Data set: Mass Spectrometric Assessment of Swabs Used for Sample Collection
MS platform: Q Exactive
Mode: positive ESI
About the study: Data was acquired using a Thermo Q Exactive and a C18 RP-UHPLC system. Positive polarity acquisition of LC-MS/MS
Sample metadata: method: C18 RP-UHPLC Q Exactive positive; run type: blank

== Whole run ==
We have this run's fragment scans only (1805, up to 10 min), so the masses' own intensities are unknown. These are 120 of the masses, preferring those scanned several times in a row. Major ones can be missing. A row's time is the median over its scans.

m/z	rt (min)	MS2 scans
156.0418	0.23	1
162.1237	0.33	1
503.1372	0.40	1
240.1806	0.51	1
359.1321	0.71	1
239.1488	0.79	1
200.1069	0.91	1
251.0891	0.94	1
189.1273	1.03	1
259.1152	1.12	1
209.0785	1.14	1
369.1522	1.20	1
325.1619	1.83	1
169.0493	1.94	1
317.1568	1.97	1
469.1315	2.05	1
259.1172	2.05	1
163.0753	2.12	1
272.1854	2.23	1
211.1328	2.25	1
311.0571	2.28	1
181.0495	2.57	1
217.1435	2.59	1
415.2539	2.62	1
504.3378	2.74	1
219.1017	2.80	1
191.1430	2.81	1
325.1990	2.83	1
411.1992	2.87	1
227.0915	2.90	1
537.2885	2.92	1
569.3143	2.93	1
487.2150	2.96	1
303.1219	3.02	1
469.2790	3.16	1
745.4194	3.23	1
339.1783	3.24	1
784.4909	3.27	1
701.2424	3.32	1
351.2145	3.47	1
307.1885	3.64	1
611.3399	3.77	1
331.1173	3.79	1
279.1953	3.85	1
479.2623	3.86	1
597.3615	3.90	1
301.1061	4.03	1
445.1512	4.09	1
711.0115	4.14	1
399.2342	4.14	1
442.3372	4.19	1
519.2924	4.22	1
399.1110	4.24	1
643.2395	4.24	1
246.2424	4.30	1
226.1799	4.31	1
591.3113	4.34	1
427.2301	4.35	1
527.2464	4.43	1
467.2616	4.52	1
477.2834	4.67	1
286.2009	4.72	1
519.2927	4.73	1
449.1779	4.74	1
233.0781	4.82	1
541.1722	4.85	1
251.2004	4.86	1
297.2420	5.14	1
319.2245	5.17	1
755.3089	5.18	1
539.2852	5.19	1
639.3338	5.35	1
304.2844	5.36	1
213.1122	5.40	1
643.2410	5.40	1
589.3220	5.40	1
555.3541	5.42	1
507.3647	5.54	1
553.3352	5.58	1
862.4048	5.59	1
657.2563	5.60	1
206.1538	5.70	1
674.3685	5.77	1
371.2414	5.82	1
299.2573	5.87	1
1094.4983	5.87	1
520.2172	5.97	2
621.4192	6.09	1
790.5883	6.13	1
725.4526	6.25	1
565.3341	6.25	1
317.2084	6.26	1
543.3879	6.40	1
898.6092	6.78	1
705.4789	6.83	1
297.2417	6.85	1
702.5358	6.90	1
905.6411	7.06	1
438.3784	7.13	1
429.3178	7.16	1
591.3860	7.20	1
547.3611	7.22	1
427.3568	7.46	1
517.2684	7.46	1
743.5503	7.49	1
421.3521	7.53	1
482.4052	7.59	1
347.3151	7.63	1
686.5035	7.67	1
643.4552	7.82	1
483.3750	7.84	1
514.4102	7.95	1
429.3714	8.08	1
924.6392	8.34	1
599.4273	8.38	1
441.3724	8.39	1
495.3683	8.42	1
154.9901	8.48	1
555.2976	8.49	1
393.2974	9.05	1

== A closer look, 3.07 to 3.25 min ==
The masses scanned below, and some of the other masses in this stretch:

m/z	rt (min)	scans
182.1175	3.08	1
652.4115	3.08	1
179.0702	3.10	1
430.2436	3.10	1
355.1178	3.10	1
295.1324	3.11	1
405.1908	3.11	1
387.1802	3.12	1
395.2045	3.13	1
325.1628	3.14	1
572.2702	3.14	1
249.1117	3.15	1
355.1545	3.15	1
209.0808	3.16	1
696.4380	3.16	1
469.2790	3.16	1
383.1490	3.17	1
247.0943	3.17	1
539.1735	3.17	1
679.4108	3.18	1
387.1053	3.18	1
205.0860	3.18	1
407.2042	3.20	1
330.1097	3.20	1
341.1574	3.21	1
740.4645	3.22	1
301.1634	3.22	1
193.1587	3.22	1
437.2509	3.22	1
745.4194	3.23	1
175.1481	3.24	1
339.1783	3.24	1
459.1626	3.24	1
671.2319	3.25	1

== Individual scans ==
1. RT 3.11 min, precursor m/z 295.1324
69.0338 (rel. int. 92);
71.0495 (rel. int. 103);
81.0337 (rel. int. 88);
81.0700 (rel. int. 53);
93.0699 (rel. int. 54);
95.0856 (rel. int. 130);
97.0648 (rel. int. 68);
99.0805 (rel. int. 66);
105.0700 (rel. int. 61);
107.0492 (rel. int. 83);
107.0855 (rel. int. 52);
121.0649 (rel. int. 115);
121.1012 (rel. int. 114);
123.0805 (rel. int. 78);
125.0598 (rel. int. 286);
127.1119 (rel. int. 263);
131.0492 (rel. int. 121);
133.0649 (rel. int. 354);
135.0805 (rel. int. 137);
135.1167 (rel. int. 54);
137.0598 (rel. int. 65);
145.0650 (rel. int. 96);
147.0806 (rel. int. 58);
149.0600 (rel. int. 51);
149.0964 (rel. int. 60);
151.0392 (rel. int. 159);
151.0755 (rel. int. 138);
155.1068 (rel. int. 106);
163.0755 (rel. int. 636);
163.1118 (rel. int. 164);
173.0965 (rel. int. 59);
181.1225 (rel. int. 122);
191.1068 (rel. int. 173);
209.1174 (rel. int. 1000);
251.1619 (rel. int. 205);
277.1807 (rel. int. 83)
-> Ion formula probably C19H19O3+.
Peaks: 69.0338 C4H5O+; 71.0495 C4H7O+; 81.0337 C5H5O+; 81.0700 C6H9+; 93.0699 C7H9+; 95.0856 C7H11+; 97.0648 C6H9O+; 99.0805 C6H11O+; 105.0700 C8H9+; 107.0492 C7H7O+; 107.0855 C8H11+; 121.0649 C8H9O+; 121.1012 C9H13+; 125.0598 C7H9O2+; 131.0492 C9H7O+; 133.0649 C9H9O+; 135.0805 C9H11O+; 137.0598 C8H9O2+; 145.0650 C10H9O+; 147.0806 C10H11O+; 149.0600 C9H9O2+; 149.0964 C10H13O+; 151.0392 C8H7O3+; 151.0755 C9H11O2+; 163.0755 C10H11O2+; 163.1118 C11H15O+; 173.0965 C12H13O+; 191.1068 C12H15O2+

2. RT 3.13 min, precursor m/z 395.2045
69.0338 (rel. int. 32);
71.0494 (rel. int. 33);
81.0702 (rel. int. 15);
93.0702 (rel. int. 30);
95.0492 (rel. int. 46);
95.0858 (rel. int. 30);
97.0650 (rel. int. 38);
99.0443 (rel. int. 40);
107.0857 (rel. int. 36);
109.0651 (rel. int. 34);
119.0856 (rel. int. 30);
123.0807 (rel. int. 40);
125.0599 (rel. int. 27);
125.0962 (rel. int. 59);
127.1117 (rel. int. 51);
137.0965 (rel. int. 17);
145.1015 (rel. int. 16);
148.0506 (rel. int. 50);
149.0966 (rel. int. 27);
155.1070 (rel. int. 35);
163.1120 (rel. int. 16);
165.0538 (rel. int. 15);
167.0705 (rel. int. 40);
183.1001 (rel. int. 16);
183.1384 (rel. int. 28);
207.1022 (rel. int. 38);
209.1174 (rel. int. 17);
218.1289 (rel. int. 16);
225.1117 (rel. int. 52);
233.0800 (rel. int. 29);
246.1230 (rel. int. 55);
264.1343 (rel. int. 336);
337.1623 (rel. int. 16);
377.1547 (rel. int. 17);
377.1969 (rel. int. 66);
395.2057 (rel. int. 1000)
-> C19H32NaO7+; most likely C19H32O7 as [M+Na]+. No structure assigned. Another ion of the same compound would help confirm this.
Peaks: 69.0338 C4H5O+; 71.0494 C4H7O+; 81.0702 C6H9+; 93.0702 C7H9+; 95.0492 C6H7O+; 95.0858 C7H11+; 97.0650 C6H9O+; 99.0443 C5H7O2+; 107.0857 C8H11+; 109.0651 C7H9O+; 119.0856 C9H11+; 125.0599 C7H9O2+; 127.1117 C8H15O+; 137.0965 C9H13O+; 145.1015 C11H13+; 149.0966 C10H13O+; 155.1070 C9H15O2+; 163.1120 C11H15O+; 165.0538 C9H9O3+; 167.0705 C9H11O3+; 183.1001 C8H16NaO3+; 183.1384 C11H19O2+; 207.1022 C12H15O3+; 209.1174 C12H17O3+; 225.1117 C12H17O4+; 246.1230 C13H19NaO3+•; 337.1623 C16H26NaO6+ loss of C3H6O; 395.2057 C19H32NaO7+ precursor

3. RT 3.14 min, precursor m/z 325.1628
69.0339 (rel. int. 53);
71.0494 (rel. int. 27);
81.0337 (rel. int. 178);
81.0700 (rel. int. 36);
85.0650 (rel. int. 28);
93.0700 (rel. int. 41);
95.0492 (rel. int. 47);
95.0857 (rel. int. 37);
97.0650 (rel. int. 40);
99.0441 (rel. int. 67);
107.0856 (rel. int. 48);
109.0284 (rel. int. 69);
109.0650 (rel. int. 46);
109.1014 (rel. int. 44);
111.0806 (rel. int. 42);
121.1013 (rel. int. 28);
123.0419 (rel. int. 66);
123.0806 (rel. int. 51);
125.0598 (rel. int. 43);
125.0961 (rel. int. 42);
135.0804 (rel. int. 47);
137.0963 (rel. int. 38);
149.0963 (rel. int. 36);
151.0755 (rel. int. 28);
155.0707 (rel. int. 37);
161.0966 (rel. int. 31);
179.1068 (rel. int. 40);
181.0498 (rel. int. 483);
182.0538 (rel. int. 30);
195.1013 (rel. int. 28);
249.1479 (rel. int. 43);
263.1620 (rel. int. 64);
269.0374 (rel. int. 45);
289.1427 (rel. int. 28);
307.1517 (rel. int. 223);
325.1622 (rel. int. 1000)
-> Ion formula probably C15H26NaO6+.
Peaks: 69.0339 C4H5O+; 71.0494 C4H7O+; 81.0337 C5H5O+; 81.0700 C6H9+; 85.0650 C5H9O+; 93.0700 C7H9+; 95.0492 C6H7O+; 95.0857 C7H11+; 97.0650 C6H9O+; 99.0441 C5H7O2+; 107.0856 C8H11+; 109.0284 C6H5O2+; 109.0650 C7H9O+; 109.1014 C8H13+; 111.0806 C7H11O+; 121.1013 C9H13+; 123.0419 C5H8NaO2+; 125.0598 C7H9O2+; 135.0804 C9H11O+; 137.0963 C9H13O+; 149.0963 C10H13O+; 151.0755 C9H11O2+; 155.0707 C8H11O3+; 161.0966 C11H13O+; 179.1068 C11H15O2+; 195.1013 C11H15O3+; 249.1479 C15H21O3+; 263.1620 C14H24NaO3+ loss of CH2O3; 307.1517 C15H24NaO5+ loss of H2O; 325.1622 C15H26NaO6+ precursor

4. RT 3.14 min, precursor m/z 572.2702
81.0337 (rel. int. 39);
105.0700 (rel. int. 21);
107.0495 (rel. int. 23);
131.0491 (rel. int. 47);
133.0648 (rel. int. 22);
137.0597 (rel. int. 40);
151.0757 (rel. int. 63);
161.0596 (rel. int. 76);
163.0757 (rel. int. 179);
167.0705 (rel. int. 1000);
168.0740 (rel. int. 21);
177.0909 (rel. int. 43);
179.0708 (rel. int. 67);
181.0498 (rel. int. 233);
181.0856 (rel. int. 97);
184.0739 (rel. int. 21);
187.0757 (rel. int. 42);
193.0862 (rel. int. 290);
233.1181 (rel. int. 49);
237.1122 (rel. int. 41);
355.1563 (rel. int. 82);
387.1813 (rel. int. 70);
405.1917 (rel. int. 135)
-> [M+NH4]+ of C27H38O12; a weak lead is Ssioriside, COc1cc(CC(CO)C(COC2OCC(O)C(O)C2O)Cc2cc(OC)c(O)c(OC)c2)cc(OC)c1O or something close to it. Class: Lignan glycosides.
Peaks: 131.0491 C9H7O+; 137.0597 C8H9O2+; 151.0757 C9H11O2+; 161.0596 C10H9O2+; 163.0757 C10H11O2+; 167.0705 C9H11O3+; 177.0909 C11H13O2+; 179.0708 C10H11O3+; 181.0498 C9H9O4+; 181.0856 C10H13O3+; 187.0757 C12H11O2+; 193.0862 C11H13O3+; 233.1181 C14H17O3+; 237.1122 C13H17O4+; 405.1917 C22H29O7+

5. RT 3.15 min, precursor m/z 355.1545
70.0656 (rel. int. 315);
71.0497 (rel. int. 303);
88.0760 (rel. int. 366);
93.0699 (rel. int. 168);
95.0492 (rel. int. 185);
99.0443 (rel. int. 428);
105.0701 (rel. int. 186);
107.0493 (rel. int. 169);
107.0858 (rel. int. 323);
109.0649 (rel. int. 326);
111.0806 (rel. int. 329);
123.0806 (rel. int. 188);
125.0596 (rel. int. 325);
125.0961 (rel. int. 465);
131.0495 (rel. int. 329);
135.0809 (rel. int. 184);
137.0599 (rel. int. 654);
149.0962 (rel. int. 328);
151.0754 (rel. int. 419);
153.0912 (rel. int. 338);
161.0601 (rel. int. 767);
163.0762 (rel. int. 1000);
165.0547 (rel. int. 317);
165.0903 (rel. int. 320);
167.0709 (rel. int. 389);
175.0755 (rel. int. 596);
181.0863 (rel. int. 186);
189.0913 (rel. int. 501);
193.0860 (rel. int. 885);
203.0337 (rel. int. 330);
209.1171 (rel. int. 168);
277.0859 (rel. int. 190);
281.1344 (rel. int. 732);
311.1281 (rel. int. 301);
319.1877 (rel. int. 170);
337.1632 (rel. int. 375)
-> Small ions: 167.0709 C9H11O3+, 149.0962 C10H13O+, 135.0809 C9H11O+, 111.0806 C7H11O+, 109.0649 C7H9O+, 107.0858 C8H11+, 107.0493 C7H7O+, 105.0701 C8H9+, 99.0443 C5H7O2+, 95.0492 C6H7O+, 93.0699 C7H9+, 88.0760 C4H10NO+, 71.0497 C4H7O+, 70.0656 C4H8N+. Commonly read as 70.0656 (proline immonium), though other structures fit.

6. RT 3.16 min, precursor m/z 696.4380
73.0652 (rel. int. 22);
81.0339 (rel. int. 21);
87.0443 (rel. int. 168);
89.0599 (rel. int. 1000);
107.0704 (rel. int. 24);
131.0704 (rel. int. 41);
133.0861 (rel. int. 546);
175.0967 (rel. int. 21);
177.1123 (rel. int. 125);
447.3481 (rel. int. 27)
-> Likely HO-PEG15-OH, OCCOCCOCCOCCOCCOCCOCCOCCOCCOCCOCCOCCOCCOCCOCCO (C30H62O16, [M+NH4]+). Class: Organooxygen compounds.
Peaks: 87.0443 C4H7O2+; 89.0599 C4H9O2+ (*CCOCCO); 131.0704 C6H11O3+; 133.0861 C6H13O3+ (*CCOCCOCCO); 177.1123 C8H17O4+ (*CCOCCOCCOCCO)
Structure candidates for C30H62O16 [M+NH4]+, most likely first: HO-PEG15-OH, OCCOCCOCCOCCOCCOCCOCCOCCOCCOCCOCCOCCOCCOCCOCCO, p=74%; other, p=26%

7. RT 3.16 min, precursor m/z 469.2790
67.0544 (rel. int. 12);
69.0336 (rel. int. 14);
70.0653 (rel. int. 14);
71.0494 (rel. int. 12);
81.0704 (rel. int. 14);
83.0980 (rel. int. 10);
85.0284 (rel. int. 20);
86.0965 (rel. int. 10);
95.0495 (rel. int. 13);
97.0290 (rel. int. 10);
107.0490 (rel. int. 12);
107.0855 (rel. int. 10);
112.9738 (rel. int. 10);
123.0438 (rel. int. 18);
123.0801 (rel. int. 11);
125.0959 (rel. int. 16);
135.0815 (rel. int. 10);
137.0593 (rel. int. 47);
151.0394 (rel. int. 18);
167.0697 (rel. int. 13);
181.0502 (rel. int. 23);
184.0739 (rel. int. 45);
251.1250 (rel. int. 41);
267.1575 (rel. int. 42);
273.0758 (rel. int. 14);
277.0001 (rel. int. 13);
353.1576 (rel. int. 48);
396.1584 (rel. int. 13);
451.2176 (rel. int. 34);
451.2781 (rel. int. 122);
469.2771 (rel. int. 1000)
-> Small ions: 107.0855 C8H11+, 97.0290 C5H5O2+, 95.0495 C6H7O+, 86.0965 C5H12N+, 85.0284 C4H5O2+, 81.0704 C6H9+, 71.0494 C4H7O+, 70.0653 C4H8N+, 69.0336 C4H5O+, 67.0544 C5H7+.

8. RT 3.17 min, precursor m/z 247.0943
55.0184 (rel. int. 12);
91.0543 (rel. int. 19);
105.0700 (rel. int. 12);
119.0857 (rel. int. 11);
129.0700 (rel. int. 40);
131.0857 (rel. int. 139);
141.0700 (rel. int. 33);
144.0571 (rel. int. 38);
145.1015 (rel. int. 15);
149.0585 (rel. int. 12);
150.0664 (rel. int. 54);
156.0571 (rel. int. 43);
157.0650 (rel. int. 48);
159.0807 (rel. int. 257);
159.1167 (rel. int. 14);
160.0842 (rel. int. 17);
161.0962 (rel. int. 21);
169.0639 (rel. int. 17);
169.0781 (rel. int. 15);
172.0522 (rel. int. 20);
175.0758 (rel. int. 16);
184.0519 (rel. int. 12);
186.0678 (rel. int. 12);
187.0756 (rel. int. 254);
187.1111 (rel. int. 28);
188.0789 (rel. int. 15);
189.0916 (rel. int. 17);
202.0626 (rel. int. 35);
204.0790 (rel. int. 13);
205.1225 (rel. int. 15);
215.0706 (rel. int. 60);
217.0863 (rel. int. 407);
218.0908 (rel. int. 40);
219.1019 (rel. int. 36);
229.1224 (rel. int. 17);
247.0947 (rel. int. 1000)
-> C12H16NaO4+; most likely C12H16O4 as [M+Na]+. No structure assigned. Another ion of the same compound would help confirm this.
Peaks: 91.0543 C7H7+; 129.0700 C10H9+; 131.0857 C10H11+; 141.0700 C11H9+; 156.0571 C11H8O+•; 157.0650 C11H9O+; 159.0807 C11H11O+; 161.0962 C11H13O+ loss of CH3NaO3; 187.0756 C12H11O2+; 189.0916 C12H13O2+; 247.0947 C12H16NaO4+ precursor

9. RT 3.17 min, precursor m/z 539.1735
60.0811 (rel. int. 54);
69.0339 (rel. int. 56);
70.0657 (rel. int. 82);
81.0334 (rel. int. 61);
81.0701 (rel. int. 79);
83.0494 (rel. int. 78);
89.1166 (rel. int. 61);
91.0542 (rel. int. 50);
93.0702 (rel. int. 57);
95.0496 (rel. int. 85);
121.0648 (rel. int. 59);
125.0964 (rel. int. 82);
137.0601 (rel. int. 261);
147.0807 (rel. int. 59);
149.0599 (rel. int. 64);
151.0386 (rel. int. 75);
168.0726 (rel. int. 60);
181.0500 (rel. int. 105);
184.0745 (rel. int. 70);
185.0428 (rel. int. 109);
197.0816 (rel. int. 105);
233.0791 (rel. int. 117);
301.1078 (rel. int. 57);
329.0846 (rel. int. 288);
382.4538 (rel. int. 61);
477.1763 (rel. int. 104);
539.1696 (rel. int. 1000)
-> Small ions: 121.0648 C8H9O+, 95.0496 C6H7O+, 93.0702 C7H9+, 91.0542 C7H7+, 83.0494 C5H7O+, 81.0701 C6H9+, 70.0657 C4H8N+, 69.0339 C4H5O+, 60.0811 C3H10N+. Commonly read as 91.0542 (benzyl or tropylium), 70.0657 (proline immonium), though other structures fit.

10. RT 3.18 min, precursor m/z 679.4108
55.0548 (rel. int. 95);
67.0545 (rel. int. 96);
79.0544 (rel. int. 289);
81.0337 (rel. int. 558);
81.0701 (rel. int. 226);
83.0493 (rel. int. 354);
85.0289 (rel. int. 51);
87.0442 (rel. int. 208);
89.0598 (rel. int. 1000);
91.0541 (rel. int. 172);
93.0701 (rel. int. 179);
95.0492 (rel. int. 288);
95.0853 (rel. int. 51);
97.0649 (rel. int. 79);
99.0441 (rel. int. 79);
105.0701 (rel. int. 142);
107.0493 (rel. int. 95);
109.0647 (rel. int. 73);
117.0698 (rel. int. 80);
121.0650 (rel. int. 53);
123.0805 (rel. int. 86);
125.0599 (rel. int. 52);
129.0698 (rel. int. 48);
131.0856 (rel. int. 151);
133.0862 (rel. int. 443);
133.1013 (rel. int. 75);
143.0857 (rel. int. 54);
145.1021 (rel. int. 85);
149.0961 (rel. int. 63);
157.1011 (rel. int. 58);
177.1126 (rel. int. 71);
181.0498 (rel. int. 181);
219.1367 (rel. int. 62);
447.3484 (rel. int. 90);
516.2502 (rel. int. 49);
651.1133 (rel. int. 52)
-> [M+H]+ of C30H62O16; best candidate, uncertain: HO-PEG15-OH, OCCOCCOCCOCCOCCOCCOCCOCCOCCOCCOCCOCCOCCOCCOCCO.
Peaks: 55.0548 C4H7+; 67.0545 C5H7+; 79.0544 C6H7+; 81.0337 C5H5O+; 81.0701 C6H9+; 83.0493 C5H7O+; 85.0289 C4H5O2+; 87.0442 C4H7O2+; 89.0598 C4H9O2+; 91.0541 C7H7+; 93.0701 C7H9+; 95.0492 C6H7O+; 95.0853 C7H11+; 97.0649 C6H9O+; 99.0441 C5H7O2+; 105.0701 C8H9+; 107.0493 C7H7O+; 109.0647 C7H9O+; 117.0698 C9H9+; 121.0650 C8H9O+; 125.0599 C7H9O2+; 129.0698 C10H9+; 131.0856 C10H11+; 133.0862 C6H13O3+; 133.1013 C10H13+; 143.0857 C11H11+; 145.1021 C11H13+; 149.0961 C10H13O+; 157.1011 C12H13+; 177.1126 C8H17O4+; 181.0498 C9H9O4+
Structure candidates for C30H62O16 [M+H]+, most likely first: HO-PEG15-OH, OCCOCCOCCOCCOCCOCCOCCOCCOCCOCCOCCOCCOCCOCCOCCO, p=54%; other, p=46%

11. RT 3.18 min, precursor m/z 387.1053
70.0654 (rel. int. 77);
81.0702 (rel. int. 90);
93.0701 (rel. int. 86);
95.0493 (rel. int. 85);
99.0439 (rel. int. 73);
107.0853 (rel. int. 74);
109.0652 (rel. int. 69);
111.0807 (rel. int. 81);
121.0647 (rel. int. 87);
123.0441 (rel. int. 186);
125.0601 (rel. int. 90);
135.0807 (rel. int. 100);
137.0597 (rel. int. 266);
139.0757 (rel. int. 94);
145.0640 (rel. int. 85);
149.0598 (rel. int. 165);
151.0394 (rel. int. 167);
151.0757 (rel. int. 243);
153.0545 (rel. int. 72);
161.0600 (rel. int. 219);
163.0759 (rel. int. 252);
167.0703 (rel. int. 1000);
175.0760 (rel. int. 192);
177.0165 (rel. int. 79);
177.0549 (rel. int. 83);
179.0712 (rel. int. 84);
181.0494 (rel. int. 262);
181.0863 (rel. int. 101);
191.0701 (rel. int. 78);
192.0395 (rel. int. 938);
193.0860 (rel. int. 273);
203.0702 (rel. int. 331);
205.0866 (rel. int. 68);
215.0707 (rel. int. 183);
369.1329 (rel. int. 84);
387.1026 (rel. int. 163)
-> Ion formula probably C18H20NaO8+. A better scan would help confirm this.
Peaks: 81.0702 C6H9+; 93.0701 C7H9+; 95.0493 C6H7O+; 99.0439 C5H7O2+; 107.0853 C8H11+; 109.0652 C7H9O+; 111.0807 C7H11O+; 121.0647 C8H9O+; 123.0441 C7H7O2+; 125.0601 C7H9O2+; 135.0807 C9H11O+; 137.0597 C8H9O2+; 139.0757 C8H11O2+; 145.0640 C10H9O+; 149.0598 C9H9O2+; 151.0394 C8H7O3+; 151.0757 C9H11O2+; 153.0545 C8H9O3+; 161.0600 C10H9O2+; 163.0759 C10H11O2+; 167.0703 C9H11O3+; 175.0760 C11H11O2+; 177.0165 C7H6NaO4+; 177.0549 C10H9O3+; 179.0712 C10H11O3+; 181.0494 C9H9O4+; 181.0863 C10H13O3+; 191.0701 C11H11O3+; 192.0395 C8H9NaO4+•; 193.0860 C11H13O3+; 203.0702 C12H11O3+; 205.0866 C12H13O3+; 215.0707 C13H11O3+; 387.1026 C18H20NaO8+ precursor

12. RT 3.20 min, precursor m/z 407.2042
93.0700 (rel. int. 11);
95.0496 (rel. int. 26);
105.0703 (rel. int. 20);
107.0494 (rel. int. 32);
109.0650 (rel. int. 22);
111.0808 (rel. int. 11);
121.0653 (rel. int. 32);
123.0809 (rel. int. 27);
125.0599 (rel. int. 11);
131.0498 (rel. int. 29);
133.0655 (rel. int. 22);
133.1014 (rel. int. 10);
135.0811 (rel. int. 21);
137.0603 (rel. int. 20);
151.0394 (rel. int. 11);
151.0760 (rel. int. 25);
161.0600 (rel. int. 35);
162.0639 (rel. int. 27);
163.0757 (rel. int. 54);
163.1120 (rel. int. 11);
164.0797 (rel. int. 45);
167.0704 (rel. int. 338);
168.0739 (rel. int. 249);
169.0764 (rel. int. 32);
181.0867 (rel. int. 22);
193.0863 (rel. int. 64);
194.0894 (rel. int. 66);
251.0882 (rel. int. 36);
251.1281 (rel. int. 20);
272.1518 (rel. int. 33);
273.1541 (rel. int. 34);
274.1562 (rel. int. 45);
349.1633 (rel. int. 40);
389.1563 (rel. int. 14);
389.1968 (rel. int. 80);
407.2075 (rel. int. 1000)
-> Small ions: 151.0760 C9H11O2+, 137.0603 C8H9O2+, 135.0811 C9H11O+, 121.0653 C8H9O+, 109.0650 C7H9O+, 107.0494 C7H7O+, 105.0703 C8H9+, 95.0496 C6H7O+.

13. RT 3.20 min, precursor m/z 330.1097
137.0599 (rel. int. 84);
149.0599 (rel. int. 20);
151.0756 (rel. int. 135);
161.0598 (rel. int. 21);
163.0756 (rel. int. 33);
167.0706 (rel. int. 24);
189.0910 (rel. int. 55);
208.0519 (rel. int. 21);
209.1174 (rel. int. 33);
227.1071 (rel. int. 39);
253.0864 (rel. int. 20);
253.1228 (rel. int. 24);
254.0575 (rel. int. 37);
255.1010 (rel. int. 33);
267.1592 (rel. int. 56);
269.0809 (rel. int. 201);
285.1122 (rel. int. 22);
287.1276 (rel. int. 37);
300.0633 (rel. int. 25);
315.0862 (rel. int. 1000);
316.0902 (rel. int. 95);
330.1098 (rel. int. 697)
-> Reads as metal adduct ion.

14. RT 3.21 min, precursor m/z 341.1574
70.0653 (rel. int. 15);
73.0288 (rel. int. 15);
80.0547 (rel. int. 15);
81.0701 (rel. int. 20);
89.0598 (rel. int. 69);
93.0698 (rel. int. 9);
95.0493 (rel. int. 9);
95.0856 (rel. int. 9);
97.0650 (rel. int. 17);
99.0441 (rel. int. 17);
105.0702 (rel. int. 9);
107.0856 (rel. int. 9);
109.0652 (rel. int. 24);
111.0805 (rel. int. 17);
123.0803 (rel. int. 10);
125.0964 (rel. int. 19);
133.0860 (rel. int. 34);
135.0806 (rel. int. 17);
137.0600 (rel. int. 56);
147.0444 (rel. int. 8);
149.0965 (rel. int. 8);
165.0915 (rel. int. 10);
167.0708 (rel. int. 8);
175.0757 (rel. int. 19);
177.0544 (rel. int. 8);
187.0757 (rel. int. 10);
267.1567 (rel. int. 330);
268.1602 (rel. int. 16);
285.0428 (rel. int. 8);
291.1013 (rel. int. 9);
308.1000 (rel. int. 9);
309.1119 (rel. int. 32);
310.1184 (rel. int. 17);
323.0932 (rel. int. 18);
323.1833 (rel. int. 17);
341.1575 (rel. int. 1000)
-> Ion formula probably C15H26NaO7+.
Peaks: 73.0288 C3H5O2+; 81.0701 C6H9+; 89.0598 C4H9O2+; 97.0650 C6H9O+; 99.0441 C5H7O2+; 109.0652 C7H9O+; 111.0805 C7H11O+; 133.0860 C6H13O3+; 135.0806 C9H11O+; 137.0600 C8H9O2+; 175.0757 C11H11O2+; 267.1567 C13H24NaO4+ loss of C2H2O3; 341.1575 C15H26NaO7+ precursor

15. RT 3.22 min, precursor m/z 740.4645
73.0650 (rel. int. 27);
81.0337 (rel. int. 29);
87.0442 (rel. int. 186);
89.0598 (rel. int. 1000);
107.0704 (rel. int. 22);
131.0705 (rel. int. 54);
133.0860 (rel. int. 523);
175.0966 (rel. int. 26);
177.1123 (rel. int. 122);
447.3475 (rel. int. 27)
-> Likely HO-PEG16-OH, OCCOCCOCCOCCOCCOCCOCCOCCOCCOCCOCCOCCOCCOCCOCCOCCO (C32H66O17, [M+NH4]+). Class: Organooxygen compounds.
Peaks: 87.0442 C4H7O2+; 89.0598 C4H9O2+ (*CCOCCO); 131.0705 C6H11O3+; 133.0860 C6H13O3+ (*CCOCCOCCO); 177.1123 C8H17O4+ (*CCOCCOCCOCCO)
Structure candidates for C32H66O17 [M+NH4]+, most likely first: HO-PEG16-OH, OCCOCCOCCOCCOCCOCCOCCOCCOCCOCCOCCOCCOCCOCCOCCOCCO, p=84%; other, p=16%

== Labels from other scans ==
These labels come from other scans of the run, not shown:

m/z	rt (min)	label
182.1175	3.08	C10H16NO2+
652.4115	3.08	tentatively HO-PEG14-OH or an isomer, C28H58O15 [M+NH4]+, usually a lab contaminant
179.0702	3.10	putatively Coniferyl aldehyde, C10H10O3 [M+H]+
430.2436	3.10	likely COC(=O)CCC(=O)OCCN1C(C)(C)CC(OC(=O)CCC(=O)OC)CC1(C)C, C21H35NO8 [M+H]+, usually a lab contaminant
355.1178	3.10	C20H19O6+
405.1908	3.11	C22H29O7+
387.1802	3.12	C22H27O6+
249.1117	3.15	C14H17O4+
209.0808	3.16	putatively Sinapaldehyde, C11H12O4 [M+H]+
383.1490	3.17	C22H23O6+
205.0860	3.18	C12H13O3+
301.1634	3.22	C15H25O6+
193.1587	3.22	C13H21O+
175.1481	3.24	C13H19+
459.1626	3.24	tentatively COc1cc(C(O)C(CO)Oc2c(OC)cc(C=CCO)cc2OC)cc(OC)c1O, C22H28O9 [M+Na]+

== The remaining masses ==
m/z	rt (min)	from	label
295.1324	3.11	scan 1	tentatively C19H19O3+
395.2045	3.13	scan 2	probably C19H32O7 [M+Na]+
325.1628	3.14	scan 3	tentatively C15H26NaO6+
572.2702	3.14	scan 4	tentatively Ssioriside or an isomer, C27H38O12 [M+NH4]+
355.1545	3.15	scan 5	unknown
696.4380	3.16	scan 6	likely HO-PEG15-OH, C30H62O16 [M+NH4]+, usually a lab contaminant
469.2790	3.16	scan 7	unknown
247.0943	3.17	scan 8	probably C12H16O4 [M+Na]+
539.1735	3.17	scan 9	unknown
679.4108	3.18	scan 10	tentatively HO-PEG15-OH, C30H62O16 [M+H]+, usually a lab contaminant
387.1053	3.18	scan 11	tentatively C18H20NaO8+
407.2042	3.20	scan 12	unknown
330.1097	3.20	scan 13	probably a metal adduct ion
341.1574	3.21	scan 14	tentatively C15H26NaO7+
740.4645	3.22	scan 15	likely HO-PEG16-OH, C32H66O17 [M+NH4]+, usually a lab contaminant
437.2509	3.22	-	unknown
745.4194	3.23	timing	probably [M+Na]+ of the molecule that gives 740.4645 (likely HO-PEG16-OH), usually a lab contaminant
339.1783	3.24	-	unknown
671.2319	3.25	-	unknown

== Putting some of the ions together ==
- At 3.22 min, 2 masses probably come from one molecule, likely HO-PEG16-OH (C32H66O17), usually a lab contaminant: 740.4645 [M+NH4]+ and 745.4194 [M+Na]+.